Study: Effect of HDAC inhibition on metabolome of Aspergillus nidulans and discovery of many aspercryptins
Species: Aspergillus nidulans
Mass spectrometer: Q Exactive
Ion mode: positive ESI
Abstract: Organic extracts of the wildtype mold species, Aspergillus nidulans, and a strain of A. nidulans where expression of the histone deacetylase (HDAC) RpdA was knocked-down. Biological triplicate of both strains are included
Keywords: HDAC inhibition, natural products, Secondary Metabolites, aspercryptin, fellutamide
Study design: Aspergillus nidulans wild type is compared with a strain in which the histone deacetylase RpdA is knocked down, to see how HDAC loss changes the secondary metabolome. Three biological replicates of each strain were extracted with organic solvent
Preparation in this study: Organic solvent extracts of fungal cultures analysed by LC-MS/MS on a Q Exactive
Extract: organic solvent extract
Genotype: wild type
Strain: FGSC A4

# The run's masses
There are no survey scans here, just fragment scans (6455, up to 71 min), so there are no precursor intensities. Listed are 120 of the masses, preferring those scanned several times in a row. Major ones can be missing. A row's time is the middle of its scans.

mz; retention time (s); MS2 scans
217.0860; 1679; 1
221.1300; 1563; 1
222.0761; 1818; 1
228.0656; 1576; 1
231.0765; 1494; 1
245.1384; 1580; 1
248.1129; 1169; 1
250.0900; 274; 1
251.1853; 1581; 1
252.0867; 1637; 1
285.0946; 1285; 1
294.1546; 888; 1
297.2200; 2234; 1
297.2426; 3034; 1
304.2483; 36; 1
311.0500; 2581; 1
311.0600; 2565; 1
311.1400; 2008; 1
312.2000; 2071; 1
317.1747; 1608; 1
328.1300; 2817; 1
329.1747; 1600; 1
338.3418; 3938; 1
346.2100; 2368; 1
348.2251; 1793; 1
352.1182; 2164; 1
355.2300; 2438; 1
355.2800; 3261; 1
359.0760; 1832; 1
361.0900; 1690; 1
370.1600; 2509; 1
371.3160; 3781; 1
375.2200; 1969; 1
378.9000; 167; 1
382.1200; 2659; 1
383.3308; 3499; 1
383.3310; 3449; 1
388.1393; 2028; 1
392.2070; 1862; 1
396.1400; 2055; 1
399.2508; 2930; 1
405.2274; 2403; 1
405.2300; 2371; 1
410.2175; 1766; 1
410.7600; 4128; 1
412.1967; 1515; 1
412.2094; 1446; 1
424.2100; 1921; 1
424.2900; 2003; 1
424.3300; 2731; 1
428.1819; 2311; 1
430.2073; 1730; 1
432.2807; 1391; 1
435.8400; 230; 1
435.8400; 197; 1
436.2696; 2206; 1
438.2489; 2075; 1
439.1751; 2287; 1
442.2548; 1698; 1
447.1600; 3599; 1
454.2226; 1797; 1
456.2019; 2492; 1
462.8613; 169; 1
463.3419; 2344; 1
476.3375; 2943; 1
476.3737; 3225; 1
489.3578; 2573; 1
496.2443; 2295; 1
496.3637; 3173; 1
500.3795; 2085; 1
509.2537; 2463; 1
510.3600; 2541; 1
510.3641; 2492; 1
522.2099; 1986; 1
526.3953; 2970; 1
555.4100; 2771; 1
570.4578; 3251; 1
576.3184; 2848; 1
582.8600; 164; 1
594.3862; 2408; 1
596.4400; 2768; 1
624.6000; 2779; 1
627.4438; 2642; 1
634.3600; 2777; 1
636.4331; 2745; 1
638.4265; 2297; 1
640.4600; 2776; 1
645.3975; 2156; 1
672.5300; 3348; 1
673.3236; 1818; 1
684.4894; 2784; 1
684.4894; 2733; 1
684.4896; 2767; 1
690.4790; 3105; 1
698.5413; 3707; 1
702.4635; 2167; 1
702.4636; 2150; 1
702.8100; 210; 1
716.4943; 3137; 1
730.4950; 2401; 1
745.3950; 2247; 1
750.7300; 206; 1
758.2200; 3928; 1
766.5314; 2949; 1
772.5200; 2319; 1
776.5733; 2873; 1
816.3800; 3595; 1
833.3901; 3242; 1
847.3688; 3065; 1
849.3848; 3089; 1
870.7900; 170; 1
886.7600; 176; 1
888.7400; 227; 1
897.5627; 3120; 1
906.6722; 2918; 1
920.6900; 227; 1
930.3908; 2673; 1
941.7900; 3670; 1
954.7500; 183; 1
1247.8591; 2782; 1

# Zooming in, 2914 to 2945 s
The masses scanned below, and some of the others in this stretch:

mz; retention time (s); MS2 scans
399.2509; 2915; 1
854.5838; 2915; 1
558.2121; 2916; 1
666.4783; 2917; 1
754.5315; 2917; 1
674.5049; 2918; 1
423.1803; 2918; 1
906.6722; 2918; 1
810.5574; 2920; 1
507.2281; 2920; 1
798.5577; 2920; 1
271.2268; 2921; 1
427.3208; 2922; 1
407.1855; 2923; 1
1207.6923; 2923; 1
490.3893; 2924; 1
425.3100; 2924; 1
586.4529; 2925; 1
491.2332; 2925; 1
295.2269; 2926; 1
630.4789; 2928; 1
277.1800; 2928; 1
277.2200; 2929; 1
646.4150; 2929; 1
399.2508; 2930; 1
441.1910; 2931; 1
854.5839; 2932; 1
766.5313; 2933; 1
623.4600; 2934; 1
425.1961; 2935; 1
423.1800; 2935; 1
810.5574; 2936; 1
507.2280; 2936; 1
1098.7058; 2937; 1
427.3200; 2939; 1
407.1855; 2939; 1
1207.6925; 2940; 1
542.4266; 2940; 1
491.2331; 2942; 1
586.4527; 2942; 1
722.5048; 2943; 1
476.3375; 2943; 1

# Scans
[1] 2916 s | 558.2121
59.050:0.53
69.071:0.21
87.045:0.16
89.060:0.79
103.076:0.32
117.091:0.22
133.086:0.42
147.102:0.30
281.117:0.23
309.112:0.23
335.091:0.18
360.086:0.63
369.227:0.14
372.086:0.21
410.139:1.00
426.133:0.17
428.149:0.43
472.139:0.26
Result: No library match. Formula candidates: C32H32NO8+, score 0.55. If right, neutral C32H31NO8, [M+H]+. Assuming C32H32NO8+: fragments: 472.139 C27H22NO7+, 428.149 C26H22NO5+, 426.133 C26H20NO5+, 410.139 C26H20NO4+, 372.086 C22H14NO5+, 360.086 C21H14NO5+, 335.091 C20H15O5+, 309.112 C19H17O4+, 281.117 C18H17O3+, 147.102 C7H15O3+, 117.091 C6H13O2+, 103.076 C5H11O2+, 87.045 C4H7O2+, 69.071 C5H9+, 59.050 C3H7O+.

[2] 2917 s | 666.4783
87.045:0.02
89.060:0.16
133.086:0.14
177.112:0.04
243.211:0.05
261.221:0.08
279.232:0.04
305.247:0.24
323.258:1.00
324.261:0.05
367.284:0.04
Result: Best ion formula, uncertain: C34H68NO11+. Confidence 0.74.
Chance of each structure for C34H64O11 [M+NH4]+:
  O=CCCCCCCCC=CCCCCCCCC(=O)OCCOCCOCCOCCOCCOCCOCCOCCO (in silico) (7%)
  CCCCCC1OC1CC=CCCCCCCCC(=O)OCCOCCOCCOCCOCCOCCOCCOCCO (in silico) (4%)
  none of these (89%)
Peak assignments:
  323.258 C20H35O3+
  305.247 C20H33O2+
  261.221 C18H29O+
  243.211 C18H27+
  177.112 C8H17O4+
  133.086 C6H13O3+
  89.060 C4H9O2+

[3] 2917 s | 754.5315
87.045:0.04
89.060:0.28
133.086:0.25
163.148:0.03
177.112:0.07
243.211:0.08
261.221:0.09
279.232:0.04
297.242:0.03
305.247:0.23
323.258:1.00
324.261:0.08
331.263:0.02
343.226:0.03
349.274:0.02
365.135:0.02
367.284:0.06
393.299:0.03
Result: Ion C38H76NO13+, likely [M+NH4]+ of C38H72O13; structure open. Confidence 0.81.
Peak assignments:
  367.284 C22H39O4+
  323.258 C20H35O3+
  305.247 C20H33O2+
  261.221 C18H29O+
  243.211 C18H27+
  177.112 C8H17O4+
  133.086 C6H13O3+
  89.060 C4H9O2+

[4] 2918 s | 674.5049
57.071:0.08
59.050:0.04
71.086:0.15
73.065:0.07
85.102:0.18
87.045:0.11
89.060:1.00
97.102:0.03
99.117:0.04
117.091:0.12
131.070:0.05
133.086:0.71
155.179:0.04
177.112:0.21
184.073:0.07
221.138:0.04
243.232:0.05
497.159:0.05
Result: [M+NH4]+ of C33H68O12; a weak lead is CCCCCCCCCCCOCCOCCOCCOCCOCCOCCOCCOCCOCCOCCOCCO or something close to it. Confidence 0.60. Class: Organooxygen compounds.
Peak assignments:
  243.232 C15H31O2+
  177.112 C8H17O4+
  155.179 C11H23+
  133.086 C6H13O3+
  131.070 C6H11O3+
  117.091 C6H13O2+
  99.117 C7H15+
  89.060 C4H9O2+
  87.045 C4H7O2+
  85.102 C6H13+
  73.065 C4H9O+
  71.086 C5H11+
  59.050 C3H7O+
  57.071 C4H9+

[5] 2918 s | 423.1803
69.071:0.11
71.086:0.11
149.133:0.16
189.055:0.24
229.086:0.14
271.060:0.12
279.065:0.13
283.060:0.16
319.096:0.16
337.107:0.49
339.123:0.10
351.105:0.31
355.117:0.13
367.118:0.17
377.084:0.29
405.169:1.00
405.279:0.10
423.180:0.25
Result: Ion C25H27O6+, likely [M+H]+ of C25H26O6; structure open. Confidence 0.96.
Peak assignments:
  423.180 precursor
  405.169 C25H25O5+
  367.118 C21H19O6+
  355.117 C20H19O6+
  339.123 C20H19O5+
  337.107 C20H17O5+
  319.096 C20H15O4+
  283.060 C16H11O5+
  279.065 C17H11O4+
  271.060 C15H11O5+
  229.086 C14H13O3+
  189.055 C11H9O3+
  149.133 C11H17+
  71.086 C5H11+
  69.071 C5H9+

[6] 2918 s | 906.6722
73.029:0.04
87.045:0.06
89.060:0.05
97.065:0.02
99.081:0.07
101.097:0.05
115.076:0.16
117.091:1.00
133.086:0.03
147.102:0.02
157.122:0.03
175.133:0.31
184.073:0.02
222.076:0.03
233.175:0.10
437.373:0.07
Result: [M+NH4]+ of C45H92O16, probably CC(O)COC(C)COC(C)COC(C)COC(C)COC(C)COC(C)COC(C)COC(C)COC(C)COC(C)COC(C)COC(C)COC(C)COC(C)CO. Confidence 0.76. Class: Organooxygen compounds.
Chance of each structure for C45H92O16 [M+NH4]+:
  CC(O)COC(C)COC(C)COC(C)COC(C)COC(C)COC(C)COC(C)COC(C)COC(C)COC(C)COC(C)COC(C)COC(C)COC(C)CO (76%)
  none of these (24%)
Peak assignments:
  233.175 C12H25O4+
  175.133 C9H19O3+
  117.091 C6H13O2+
  115.076 C6H11O2+
  101.097 C6H13O+
  99.081 C6H11O+
  89.060 C4H9O2+ (*COC(C)CO)
  87.045 C4H7O2+

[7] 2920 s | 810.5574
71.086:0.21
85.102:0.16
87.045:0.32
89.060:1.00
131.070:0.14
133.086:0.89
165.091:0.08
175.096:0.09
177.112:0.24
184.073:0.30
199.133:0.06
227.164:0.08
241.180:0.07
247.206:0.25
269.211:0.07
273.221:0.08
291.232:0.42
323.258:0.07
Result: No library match. No confident formula. Small ions: 89.060 C4H9O2+, 87.045 C4H7O2+, 85.102 C6H13+, 71.086 C5H11+.

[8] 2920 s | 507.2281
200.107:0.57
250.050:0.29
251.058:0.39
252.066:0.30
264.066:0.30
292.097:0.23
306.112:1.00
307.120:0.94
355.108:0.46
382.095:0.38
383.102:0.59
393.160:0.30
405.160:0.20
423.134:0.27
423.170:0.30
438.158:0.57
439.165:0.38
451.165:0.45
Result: Ion C32H31N2O4+, likely [M+H]+ of C32H30N2O4; structure open. Confidence 0.99.
Chance of each structure for C32H30N2O4 [M+H]+:
  Asterriquinone CT5, CC(C)=CCc1[nH]c2ccccc2c1C1=C(O)C(=O)C(c2c(CC=C(C)C)[nH]c3ccccc23)=C(O)C1=O (16%)
  CC(C)=CCc1ccc2c(C3=C(O)C(=O)C(c4c(CC=C(C)C)[nH]c5ccccc45)=C(O)C3=O)c[nH]c2c1 (7%)
  Demethylasterriquinone B1, C=CC(C)(C)c1[nH]c2ccccc2c1C1=C(O)C(=O)C(c2c[nH]c3c(CC=C(C)C)cccc23)=C(O)C1=O (4%)
  none of these (73%)
Peak assignments:
  451.165 C28H23N2O4+
  439.165 C27H23N2O4+
  438.158 C27H22N2O4+•
  423.170 C27H23N2O3+
  423.134 C26H19N2O4+
  405.160 C27H21N2O2+
  393.160 C26H21N2O2+
  383.102 C23H15N2O4+
  382.095 C23H14N2O4+•
  355.108 C22H15N2O3+
  307.120 C19H17NO3+•
  306.112 C19H16NO3+
  292.097 C18H14NO3+
  264.066 C16H10NO3+
  252.066 C15H10NO3+
  251.058 C15H9NO3+•
  250.050 C15H8NO3+
  200.107 C13H14NO+

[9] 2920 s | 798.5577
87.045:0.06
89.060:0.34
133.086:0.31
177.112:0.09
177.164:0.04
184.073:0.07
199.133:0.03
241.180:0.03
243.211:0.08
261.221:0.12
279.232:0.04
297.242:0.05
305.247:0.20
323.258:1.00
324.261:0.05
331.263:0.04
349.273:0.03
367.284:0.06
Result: Ion C40H80NO14+, likely [M+NH4]+ of C40H76O14; structure open. Confidence 0.77.
Peak assignments:
  367.284 C22H39O4+
  323.258 C20H35O3+
  305.247 C20H33O2+
  297.242 C18H33O3+
  279.232 C18H31O2+
  261.221 C18H29O+
  243.211 C18H27+
  177.112 C8H17O4+
  133.086 C6H13O3+
  89.060 C4H9O2+
  87.045 C4H7O2+

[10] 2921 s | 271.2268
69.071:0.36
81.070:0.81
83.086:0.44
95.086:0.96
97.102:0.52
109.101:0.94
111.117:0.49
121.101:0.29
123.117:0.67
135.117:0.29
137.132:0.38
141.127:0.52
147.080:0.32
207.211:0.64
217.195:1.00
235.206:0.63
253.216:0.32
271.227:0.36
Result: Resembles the [M+H-H2O]+ spectrum of 8-hydroxy-8-(3-octyloxiran-2-yl)octanoic acid (CCCCCCCCC1OC1C(O)CCCCCCC(=O)O, m/z 297.2424); the precursor differs by -C2H2. That gives C16H31O3+. The scaffold is a hypothesis.
Peak assignments:
  271.227 precursor
  253.216 C16H29O2+
  235.206 C16H27O+
  217.195 C16H25+
  207.211 C15H27+
  141.127 C9H17O+
  137.132 C10H17+
  135.117 C10H15+
  123.117 C9H15+
  121.101 C9H13+
  111.117 C8H15+
  109.101 C8H13+
  97.102 C7H13+
  95.086 C7H11+
  83.086 C6H11+
  81.070 C6H9+
  69.071 C5H9+

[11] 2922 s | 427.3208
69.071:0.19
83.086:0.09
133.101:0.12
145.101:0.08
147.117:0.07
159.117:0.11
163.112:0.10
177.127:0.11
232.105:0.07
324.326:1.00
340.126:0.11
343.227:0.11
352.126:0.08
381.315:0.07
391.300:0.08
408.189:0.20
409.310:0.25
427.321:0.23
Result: Ion C28H43O3+, likely [M+H]+ of C28H42O3; structure open. Some main peaks are unassigned, so the spectrum may be mixed.

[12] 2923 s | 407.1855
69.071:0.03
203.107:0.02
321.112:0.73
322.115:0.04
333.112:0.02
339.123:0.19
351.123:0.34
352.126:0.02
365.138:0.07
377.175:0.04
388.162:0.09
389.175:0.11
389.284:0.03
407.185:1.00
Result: Composition C25H27O5+; not identified further. Confidence 1.00.
Peak assignments:
  407.185 precursor
  389.175 C25H25O4+
  377.175 C24H25O4+
  365.138 C22H21O5+
  351.123 C21H19O5+
  339.123 C20H19O5+
  321.112 C20H17O4+

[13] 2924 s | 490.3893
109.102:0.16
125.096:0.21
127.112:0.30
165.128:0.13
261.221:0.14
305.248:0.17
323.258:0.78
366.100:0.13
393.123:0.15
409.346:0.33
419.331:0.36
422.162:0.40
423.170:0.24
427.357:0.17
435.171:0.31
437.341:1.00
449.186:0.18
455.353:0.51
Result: Composition C30H52NO4+; not identified further. Confidence 0.97.
Peak assignments:
  455.353 C30H47O3+
  437.341 C30H45O2+
  427.357 C29H47O2+
  419.331 C30H43O+
  409.346 C29H45O+
  323.258 C20H35O3+
  305.248 C20H33O2+
  261.221 C18H29O+
  165.128 C11H17O+
  127.112 C8H15O+
  125.096 C8H13O+
  109.102 C8H13+

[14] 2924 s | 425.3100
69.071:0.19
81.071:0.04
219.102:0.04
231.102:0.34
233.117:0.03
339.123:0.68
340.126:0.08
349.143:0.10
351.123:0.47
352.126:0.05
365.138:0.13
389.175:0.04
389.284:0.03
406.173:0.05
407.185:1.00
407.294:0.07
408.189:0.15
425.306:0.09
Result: Best ion formula, uncertain: C21H45O8+. This spectrum alone may not be enough to confirm it. Some main peaks are unassigned, so the spectrum may be mixed.

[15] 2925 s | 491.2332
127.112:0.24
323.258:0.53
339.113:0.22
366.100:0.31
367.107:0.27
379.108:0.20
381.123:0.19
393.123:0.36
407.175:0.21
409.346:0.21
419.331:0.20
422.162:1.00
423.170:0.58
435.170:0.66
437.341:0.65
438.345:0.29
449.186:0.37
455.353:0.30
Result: Composition C32H31N2O3+; not identified further. Confidence 0.99. Class: Prenol lipids.
Peak assignments:
  449.186 C29H25N2O3+
  435.170 C28H23N2O3+
  423.170 C27H23N2O3+
  422.162 C27H22N2O3+•
  407.175 C27H23N2O2+
  393.123 C25H17N2O3+
  381.123 C24H17N2O3+
  379.108 C24H15N2O3+
  367.107 C23H15N2O3+
  366.100 C23H14N2O3+•
  339.113 C22H15N2O2+
  127.112 C8H15O+

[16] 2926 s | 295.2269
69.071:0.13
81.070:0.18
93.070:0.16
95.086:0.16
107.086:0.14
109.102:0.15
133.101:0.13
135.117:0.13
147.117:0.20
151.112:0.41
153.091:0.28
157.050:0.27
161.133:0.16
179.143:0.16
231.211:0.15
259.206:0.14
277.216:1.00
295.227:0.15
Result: Ion C18H31O3+, likely [M+H]+ of C18H30O3; structure open. Confidence 0.85.
Peak assignments:
  295.227 precursor
  277.216 C18H29O2+
  259.206 C18H27O+
  231.211 C17H27+
  179.143 C12H19O+
  161.133 C12H17+
  153.091 C9H13O2+
  151.112 C10H15O+
  147.117 C11H15+
  135.117 C10H15+
  133.101 C10H13+
  109.102 C8H13+
  107.086 C8H11+
  95.086 C7H11+
  93.070 C7H9+
  81.070 C6H9+
  69.071 C5H9+

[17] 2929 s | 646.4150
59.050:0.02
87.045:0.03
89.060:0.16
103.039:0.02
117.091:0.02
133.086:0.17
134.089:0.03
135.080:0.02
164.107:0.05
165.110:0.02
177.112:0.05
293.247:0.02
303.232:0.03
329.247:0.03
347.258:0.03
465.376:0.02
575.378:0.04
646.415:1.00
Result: Ion C32H57N5NaO7+, likely [M+Na]+ of C32H57N5O7; structure open. Confidence 0.88. Class: Peptidomimetics. This ion alone may not settle the call.
Peak assignments:
  646.415 precursor
  575.378 C29H52N4NaO6+
  303.232 C20H31O2+
  164.107 C10H14NO+
  135.080 C9H11O+
  117.091 C6H13O2+
  103.039 C4H7O3+
  87.045 C4H7O2+
  59.050 C3H7O+

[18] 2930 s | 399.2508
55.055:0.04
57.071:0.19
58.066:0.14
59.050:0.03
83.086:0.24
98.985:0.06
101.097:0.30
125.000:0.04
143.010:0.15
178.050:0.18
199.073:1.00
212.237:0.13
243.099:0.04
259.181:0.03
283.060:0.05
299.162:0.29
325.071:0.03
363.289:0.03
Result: [M+H]+ of C18H39O7P, probably Tri(butoxyethyl)phosphate, CCCCOCCOP(=O)(OCCOCCCC)OCCOCCCC. Confidence 0.81. Class: Organic phosphoric acids and derivatives.
Chance of each structure for C18H39O7P [M+H]+:
  Tri(butoxyethyl)phosphate, CCCCOCCOP(=O)(OCCOCCCC)OCCOCCCC (81%)
  tris[2-(2-methylpropoxy)ethyl] phosphate, CC(C)COCCOP(=O)(OCCOCC(C)C)OCCOCC(C)C (4%)
  none of these (15%)
Peak assignments:
  299.162 C12H28O6P+ (*OP(=O)(OCCOCCCC)OCCOCCCC)
  199.073 C6H16O5P+
  143.010 C2H8O5P+
  125.000 C2H6O4P+
  101.097 C6H13O+ (*CCOCCCC)
  98.985 H4O4P+
  83.086 C6H11+
  57.071 C4H9+ (*CCCC)

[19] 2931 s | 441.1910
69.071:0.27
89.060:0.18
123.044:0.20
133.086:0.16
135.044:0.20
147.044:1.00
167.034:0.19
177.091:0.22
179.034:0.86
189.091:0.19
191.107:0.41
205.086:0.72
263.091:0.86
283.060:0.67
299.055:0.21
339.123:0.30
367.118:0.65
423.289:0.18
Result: Ion C25H29O7+, likely [M+H]+ of C25H28O7; structure open. Confidence 0.92.
Peak assignments:
  367.118 C21H19O6+
  339.123 C20H19O5+
  299.055 C16H11O6+
  283.060 C16H11O5+
  263.091 C14H15O5+
  205.086 C12H13O3+
  191.107 C12H15O2+
  189.091 C12H13O2+
  179.034 C9H7O4+
  177.091 C11H13O2+
  167.034 C8H7O4+
  147.044 C9H7O2+
  135.044 C8H7O2+
  123.044 C7H7O2+
  69.071 C5H9+

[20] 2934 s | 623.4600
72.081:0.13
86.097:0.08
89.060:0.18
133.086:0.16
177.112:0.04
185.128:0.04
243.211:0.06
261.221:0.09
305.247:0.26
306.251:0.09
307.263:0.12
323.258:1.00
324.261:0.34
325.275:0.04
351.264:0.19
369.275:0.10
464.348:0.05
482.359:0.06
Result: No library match. No confident formula. Small ions: 89.060 C4H9O2+, 86.097 C5H12N+, 72.081 C4H10N+.

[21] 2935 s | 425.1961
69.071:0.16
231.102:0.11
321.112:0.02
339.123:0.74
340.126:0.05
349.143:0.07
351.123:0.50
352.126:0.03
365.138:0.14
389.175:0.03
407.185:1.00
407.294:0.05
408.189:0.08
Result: Composition C25H29O6+; not identified further. Confidence 1.00.
Peak assignments:
  407.185 C25H27O5+
  365.138 C22H21O5+
  351.123 C21H19O5+
  349.143 C22H21O4+
  339.123 C20H19O5+
  231.102 C14H15O3+
  69.071 C5H9+

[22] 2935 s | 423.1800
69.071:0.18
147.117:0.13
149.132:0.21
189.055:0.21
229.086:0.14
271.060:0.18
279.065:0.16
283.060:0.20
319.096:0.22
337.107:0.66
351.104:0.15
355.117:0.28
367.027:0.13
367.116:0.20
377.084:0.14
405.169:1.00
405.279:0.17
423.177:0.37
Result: Ion C25H27O6+, likely [M+H]+ of C25H26O6; structure open. Confidence 0.95.
Peak assignments:
  423.177 precursor
  405.169 C25H25O5+
  355.117 C20H19O6+
  337.107 C20H17O5+
  319.096 C20H15O4+
  283.060 C16H11O5+
  279.065 C17H11O4+
  271.060 C15H11O5+
  229.086 C14H13O3+
  189.055 C11H9O3+
  149.132 C11H17+
  147.117 C11H15+
  69.071 C5H9+

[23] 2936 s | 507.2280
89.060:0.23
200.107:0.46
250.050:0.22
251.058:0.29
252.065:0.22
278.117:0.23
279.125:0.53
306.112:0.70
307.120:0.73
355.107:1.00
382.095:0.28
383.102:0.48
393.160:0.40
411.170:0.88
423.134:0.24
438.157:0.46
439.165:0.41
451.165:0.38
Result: Ion C32H31N2O4+, likely [M+H]+ of C32H30N2O4; structure open. Confidence 0.98.
Chance of each structure for C32H30N2O4 [M+H]+:
  Asterriquinone CT5, CC(C)=CCc1[nH]c2ccccc2c1C1=C(O)C(=O)C(c2c(CC=C(C)C)[nH]c3ccccc23)=C(O)C1=O (16%)
  CC(C)=CCc1ccc2c(C3=C(O)C(=O)C(c4c(CC=C(C)C)[nH]c5ccccc45)=C(O)C3=O)c[nH]c2c1 (7%)
  Demethylasterriquinone B1, C=CC(C)(C)c1[nH]c2ccccc2c1C1=C(O)C(=O)C(c2c[nH]c3c(CC=C(C)C)cccc23)=C(O)C1=O (4%)
  none of these (73%)
Peak assignments:
  451.165 C28H23N2O4+
  439.165 C27H23N2O4+
  438.157 C27H22N2O4+•
  423.134 C26H19N2O4+
  411.170 C26H23N2O3+
  393.160 C26H21N2O2+
  383.102 C23H15N2O4+
  382.095 C23H14N2O4+•
  355.107 C22H15N2O3+
  307.120 C19H17NO3+•
  306.112 C19H16NO3+
  279.125 C18H17NO2+•
  278.117 C18H16NO2+
  252.065 C15H10NO3+
  251.058 C15H9NO3+•
  250.050 C15H8NO3+
  200.107 C13H14NO+

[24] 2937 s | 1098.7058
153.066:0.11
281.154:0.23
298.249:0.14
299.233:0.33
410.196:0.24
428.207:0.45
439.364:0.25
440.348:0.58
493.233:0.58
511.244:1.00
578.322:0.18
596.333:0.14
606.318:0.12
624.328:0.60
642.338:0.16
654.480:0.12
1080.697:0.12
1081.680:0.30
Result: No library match. No confident formula. Mass differences fit NH3 to 1081.680, H2O to 1080.697.

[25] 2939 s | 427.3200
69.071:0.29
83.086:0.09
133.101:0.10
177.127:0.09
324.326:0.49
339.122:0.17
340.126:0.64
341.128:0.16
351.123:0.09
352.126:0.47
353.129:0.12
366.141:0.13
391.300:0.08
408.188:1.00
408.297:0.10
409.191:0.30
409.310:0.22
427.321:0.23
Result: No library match. No confident formula. Mass differences fit H2O to 409.310. Small ions: 133.101 C10H13+, 83.086 C6H11+, 69.071 C5H9+.

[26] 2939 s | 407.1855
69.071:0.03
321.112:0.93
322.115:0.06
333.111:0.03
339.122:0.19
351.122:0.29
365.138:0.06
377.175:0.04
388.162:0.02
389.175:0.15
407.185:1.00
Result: Composition C25H27O5+; not identified further. Confidence 1.00.
Peak assignments:
  407.185 precursor
  389.175 C25H25O4+
  377.175 C24H25O4+
  365.138 C22H21O5+
  351.122 C21H19O5+
  339.122 C20H19O5+
  321.112 C20H17O4+

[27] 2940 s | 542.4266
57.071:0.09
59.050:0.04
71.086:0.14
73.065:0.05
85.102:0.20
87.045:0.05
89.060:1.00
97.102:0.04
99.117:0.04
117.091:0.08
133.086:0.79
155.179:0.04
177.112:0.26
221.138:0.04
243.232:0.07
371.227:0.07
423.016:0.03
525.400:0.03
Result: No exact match. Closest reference: Polidocanol, CCCCCCCCCCCCOCCOCCOCCOCCOCCOCCOCCOCCOCCO ([M+NH4]+ 600.4681), shifted by -58.0419 (-C3H6O). Formula C27H56O9, [M+NH4]+. The formula is firmer than the structure.
Peak assignments:
  525.400 C27H57O9+
  371.227 C16H35O9+
  243.232 C15H31O2+
  221.138 C10H21O5+
  177.112 C8H17O4+
  155.179 C11H23+
  133.086 C6H13O3+
  117.091 C6H13O2+
  99.117 C7H15+
  97.102 C7H13+
  89.060 C4H9O2+
  87.045 C4H7O2+
  85.102 C6H13+
  73.065 C4H9O+
  71.086 C5H11+
  59.050 C3H7O+
  57.071 C4H9+

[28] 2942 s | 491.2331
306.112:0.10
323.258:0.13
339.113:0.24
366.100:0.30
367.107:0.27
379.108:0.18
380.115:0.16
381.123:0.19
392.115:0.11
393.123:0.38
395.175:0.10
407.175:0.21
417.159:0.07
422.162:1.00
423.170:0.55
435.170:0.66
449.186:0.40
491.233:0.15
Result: Composition C32H31N2O3+; not identified further. Confidence 0.99. Class: Prenol lipids.
Peak assignments:
  491.233 precursor
  449.186 C29H25N2O3+
  435.170 C28H23N2O3+
  423.170 C27H23N2O3+
  422.162 C27H22N2O3+•
  417.159 C28H21N2O2+
  407.175 C27H23N2O2+
  395.175 C26H23N2O2+
  393.123 C25H17N2O3+
  392.115 C25H16N2O3+•
  381.123 C24H17N2O3+
  380.115 C24H16N2O3+•
  379.108 C24H15N2O3+
  367.107 C23H15N2O3+
  366.100 C23H14N2O3+•
  339.113 C22H15N2O2+
  306.112 C19H16NO3+

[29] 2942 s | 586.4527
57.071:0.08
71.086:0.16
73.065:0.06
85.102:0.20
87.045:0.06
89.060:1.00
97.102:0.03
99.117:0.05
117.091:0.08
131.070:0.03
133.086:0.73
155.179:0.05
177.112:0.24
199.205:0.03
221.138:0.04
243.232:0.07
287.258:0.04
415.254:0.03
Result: [M+NH4]+ of C29H60O10; a weak lead is CCCCCCCCCCCOCCOCCOCCOCCOCCOCCOCCOCCOCCO or something close to it. Confidence 0.62. Class: Organooxygen compounds.
Peak assignments:
  243.232 C15H31O2+
  221.138 C10H21O5+
  177.112 C8H17O4+
  155.179 C11H23+
  133.086 C6H13O3+
  117.091 C6H13O2+
  99.117 C7H15+
  89.060 C4H9O2+
  87.045 C4H7O2+
  85.102 C6H13+
  73.065 C4H9O+
  71.086 C5H11+
  57.071 C4H9+

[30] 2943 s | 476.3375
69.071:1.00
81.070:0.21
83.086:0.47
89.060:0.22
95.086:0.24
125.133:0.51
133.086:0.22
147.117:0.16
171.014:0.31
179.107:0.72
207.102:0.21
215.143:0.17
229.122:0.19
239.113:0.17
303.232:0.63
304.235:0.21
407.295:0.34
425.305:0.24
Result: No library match. No confident formula. Small ions: 147.117 C11H15+, 125.133 C9H17+, 95.086 C7H11+, 89.060 C4H9O2+, 83.086 C6H11+, 81.070 C6H9+, 69.071 C5H9+.

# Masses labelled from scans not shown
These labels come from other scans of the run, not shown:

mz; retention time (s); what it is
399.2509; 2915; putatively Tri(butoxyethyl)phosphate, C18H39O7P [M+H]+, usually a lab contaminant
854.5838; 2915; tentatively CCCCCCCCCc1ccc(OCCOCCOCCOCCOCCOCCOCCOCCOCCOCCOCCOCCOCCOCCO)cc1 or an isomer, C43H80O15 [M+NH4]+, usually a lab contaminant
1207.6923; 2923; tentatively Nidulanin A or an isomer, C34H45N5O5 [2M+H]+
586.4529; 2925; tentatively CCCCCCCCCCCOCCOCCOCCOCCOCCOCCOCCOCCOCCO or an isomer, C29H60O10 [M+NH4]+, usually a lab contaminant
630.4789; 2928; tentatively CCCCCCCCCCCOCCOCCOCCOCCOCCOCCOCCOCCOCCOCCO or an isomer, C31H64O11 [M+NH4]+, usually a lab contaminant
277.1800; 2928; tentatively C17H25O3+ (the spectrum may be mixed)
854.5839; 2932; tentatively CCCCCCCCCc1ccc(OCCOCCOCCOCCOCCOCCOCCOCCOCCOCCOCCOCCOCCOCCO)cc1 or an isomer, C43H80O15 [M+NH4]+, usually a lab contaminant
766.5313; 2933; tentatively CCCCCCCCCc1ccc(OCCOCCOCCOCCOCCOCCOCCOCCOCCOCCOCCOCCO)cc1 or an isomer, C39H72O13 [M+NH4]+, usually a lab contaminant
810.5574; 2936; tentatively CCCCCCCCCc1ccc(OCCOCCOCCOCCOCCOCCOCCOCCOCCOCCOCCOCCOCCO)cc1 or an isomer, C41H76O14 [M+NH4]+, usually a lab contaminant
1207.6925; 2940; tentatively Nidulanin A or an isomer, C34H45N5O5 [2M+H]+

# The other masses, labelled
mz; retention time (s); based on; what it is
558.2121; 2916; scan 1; unassigned
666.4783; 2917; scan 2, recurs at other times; tentatively C34H68NO11+ (perhaps background, or a peak's tail)
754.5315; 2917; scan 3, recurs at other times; probably C38H72O13 [M+NH4]+ (perhaps background, or a peak's tail)
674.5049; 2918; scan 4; tentatively CCCCCCCCCCCOCCOCCOCCOCCOCCOCCOCCOCCOCCOCCOCCO or an isomer, C33H68O12 [M+NH4]+, usually a lab contaminant
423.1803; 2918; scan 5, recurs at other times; probably C25H26O6 [M+H]+ (perhaps background, or a peak's tail)
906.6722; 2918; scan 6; likely CC(O)COC(C)COC(C)COC(C)COC(C)COC(C)COC(C)COC(C)COC(C)COC(C)COC(C)COC(C)COC(C)COC(C)COC(C)CO, C45H92O16 [M+NH4]+, usually a lab contaminant
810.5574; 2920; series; probably an ethoxylated polymer, in a series with steps of C2H4O
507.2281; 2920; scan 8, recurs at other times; probably C32H30N2O4 [M+H]+ (perhaps background, or a peak's tail)
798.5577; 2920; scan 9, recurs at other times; probably C40H76O14 [M+NH4]+ (perhaps background, or a peak's tail)
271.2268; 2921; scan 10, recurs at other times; C16H31O3+ (perhaps background, or a peak's tail)
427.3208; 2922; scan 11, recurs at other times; probably C28H42O3 [M+H]+ (the spectrum may be mixed) (perhaps background, or a peak's tail)
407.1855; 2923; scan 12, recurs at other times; C25H27O5+ (perhaps background, or a peak's tail)
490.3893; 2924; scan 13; C30H52NO4+
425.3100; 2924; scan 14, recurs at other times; tentatively C21H45O8+ (the spectrum may be mixed) (perhaps background, or a peak's tail)
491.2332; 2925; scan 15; C32H31N2O3+
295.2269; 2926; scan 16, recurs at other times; probably C18H30O3 [M+H]+ (perhaps background, or a peak's tail)
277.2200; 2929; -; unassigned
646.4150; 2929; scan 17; probably C32H57N5O7 [M+Na]+
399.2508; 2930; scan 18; likely Tri(butoxyethyl)phosphate, C18H39O7P [M+H]+, usually a lab contaminant
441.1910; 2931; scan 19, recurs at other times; probably C25H28O7 [M+H]+ (perhaps background, or a peak's tail)
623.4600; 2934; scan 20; unassigned
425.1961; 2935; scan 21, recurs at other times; C25H29O6+ (perhaps background, or a peak's tail)
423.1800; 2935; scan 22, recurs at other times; probably C25H26O6 [M+H]+ (perhaps background, or a peak's tail)
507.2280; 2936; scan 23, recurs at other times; probably C32H30N2O4 [M+H]+ (perhaps background, or a peak's tail)
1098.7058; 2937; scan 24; unassigned
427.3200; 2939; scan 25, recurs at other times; unassigned (perhaps background, or a peak's tail)
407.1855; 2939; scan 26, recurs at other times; C25H27O5+ (perhaps background, or a peak's tail)
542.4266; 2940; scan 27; probably C27H56O9 [M+NH4]+, in a PEG-type series, so probably a contaminant
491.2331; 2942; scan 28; C32H31N2O3+
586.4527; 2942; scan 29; tentatively CCCCCCCCCCCOCCOCCOCCOCCOCCOCCOCCOCCOCCO or an isomer, C29H60O10 [M+NH4]+, usually a lab contaminant
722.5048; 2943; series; probably an ethoxylated polymer, in a series with steps of C2H4O
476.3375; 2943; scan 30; unassigned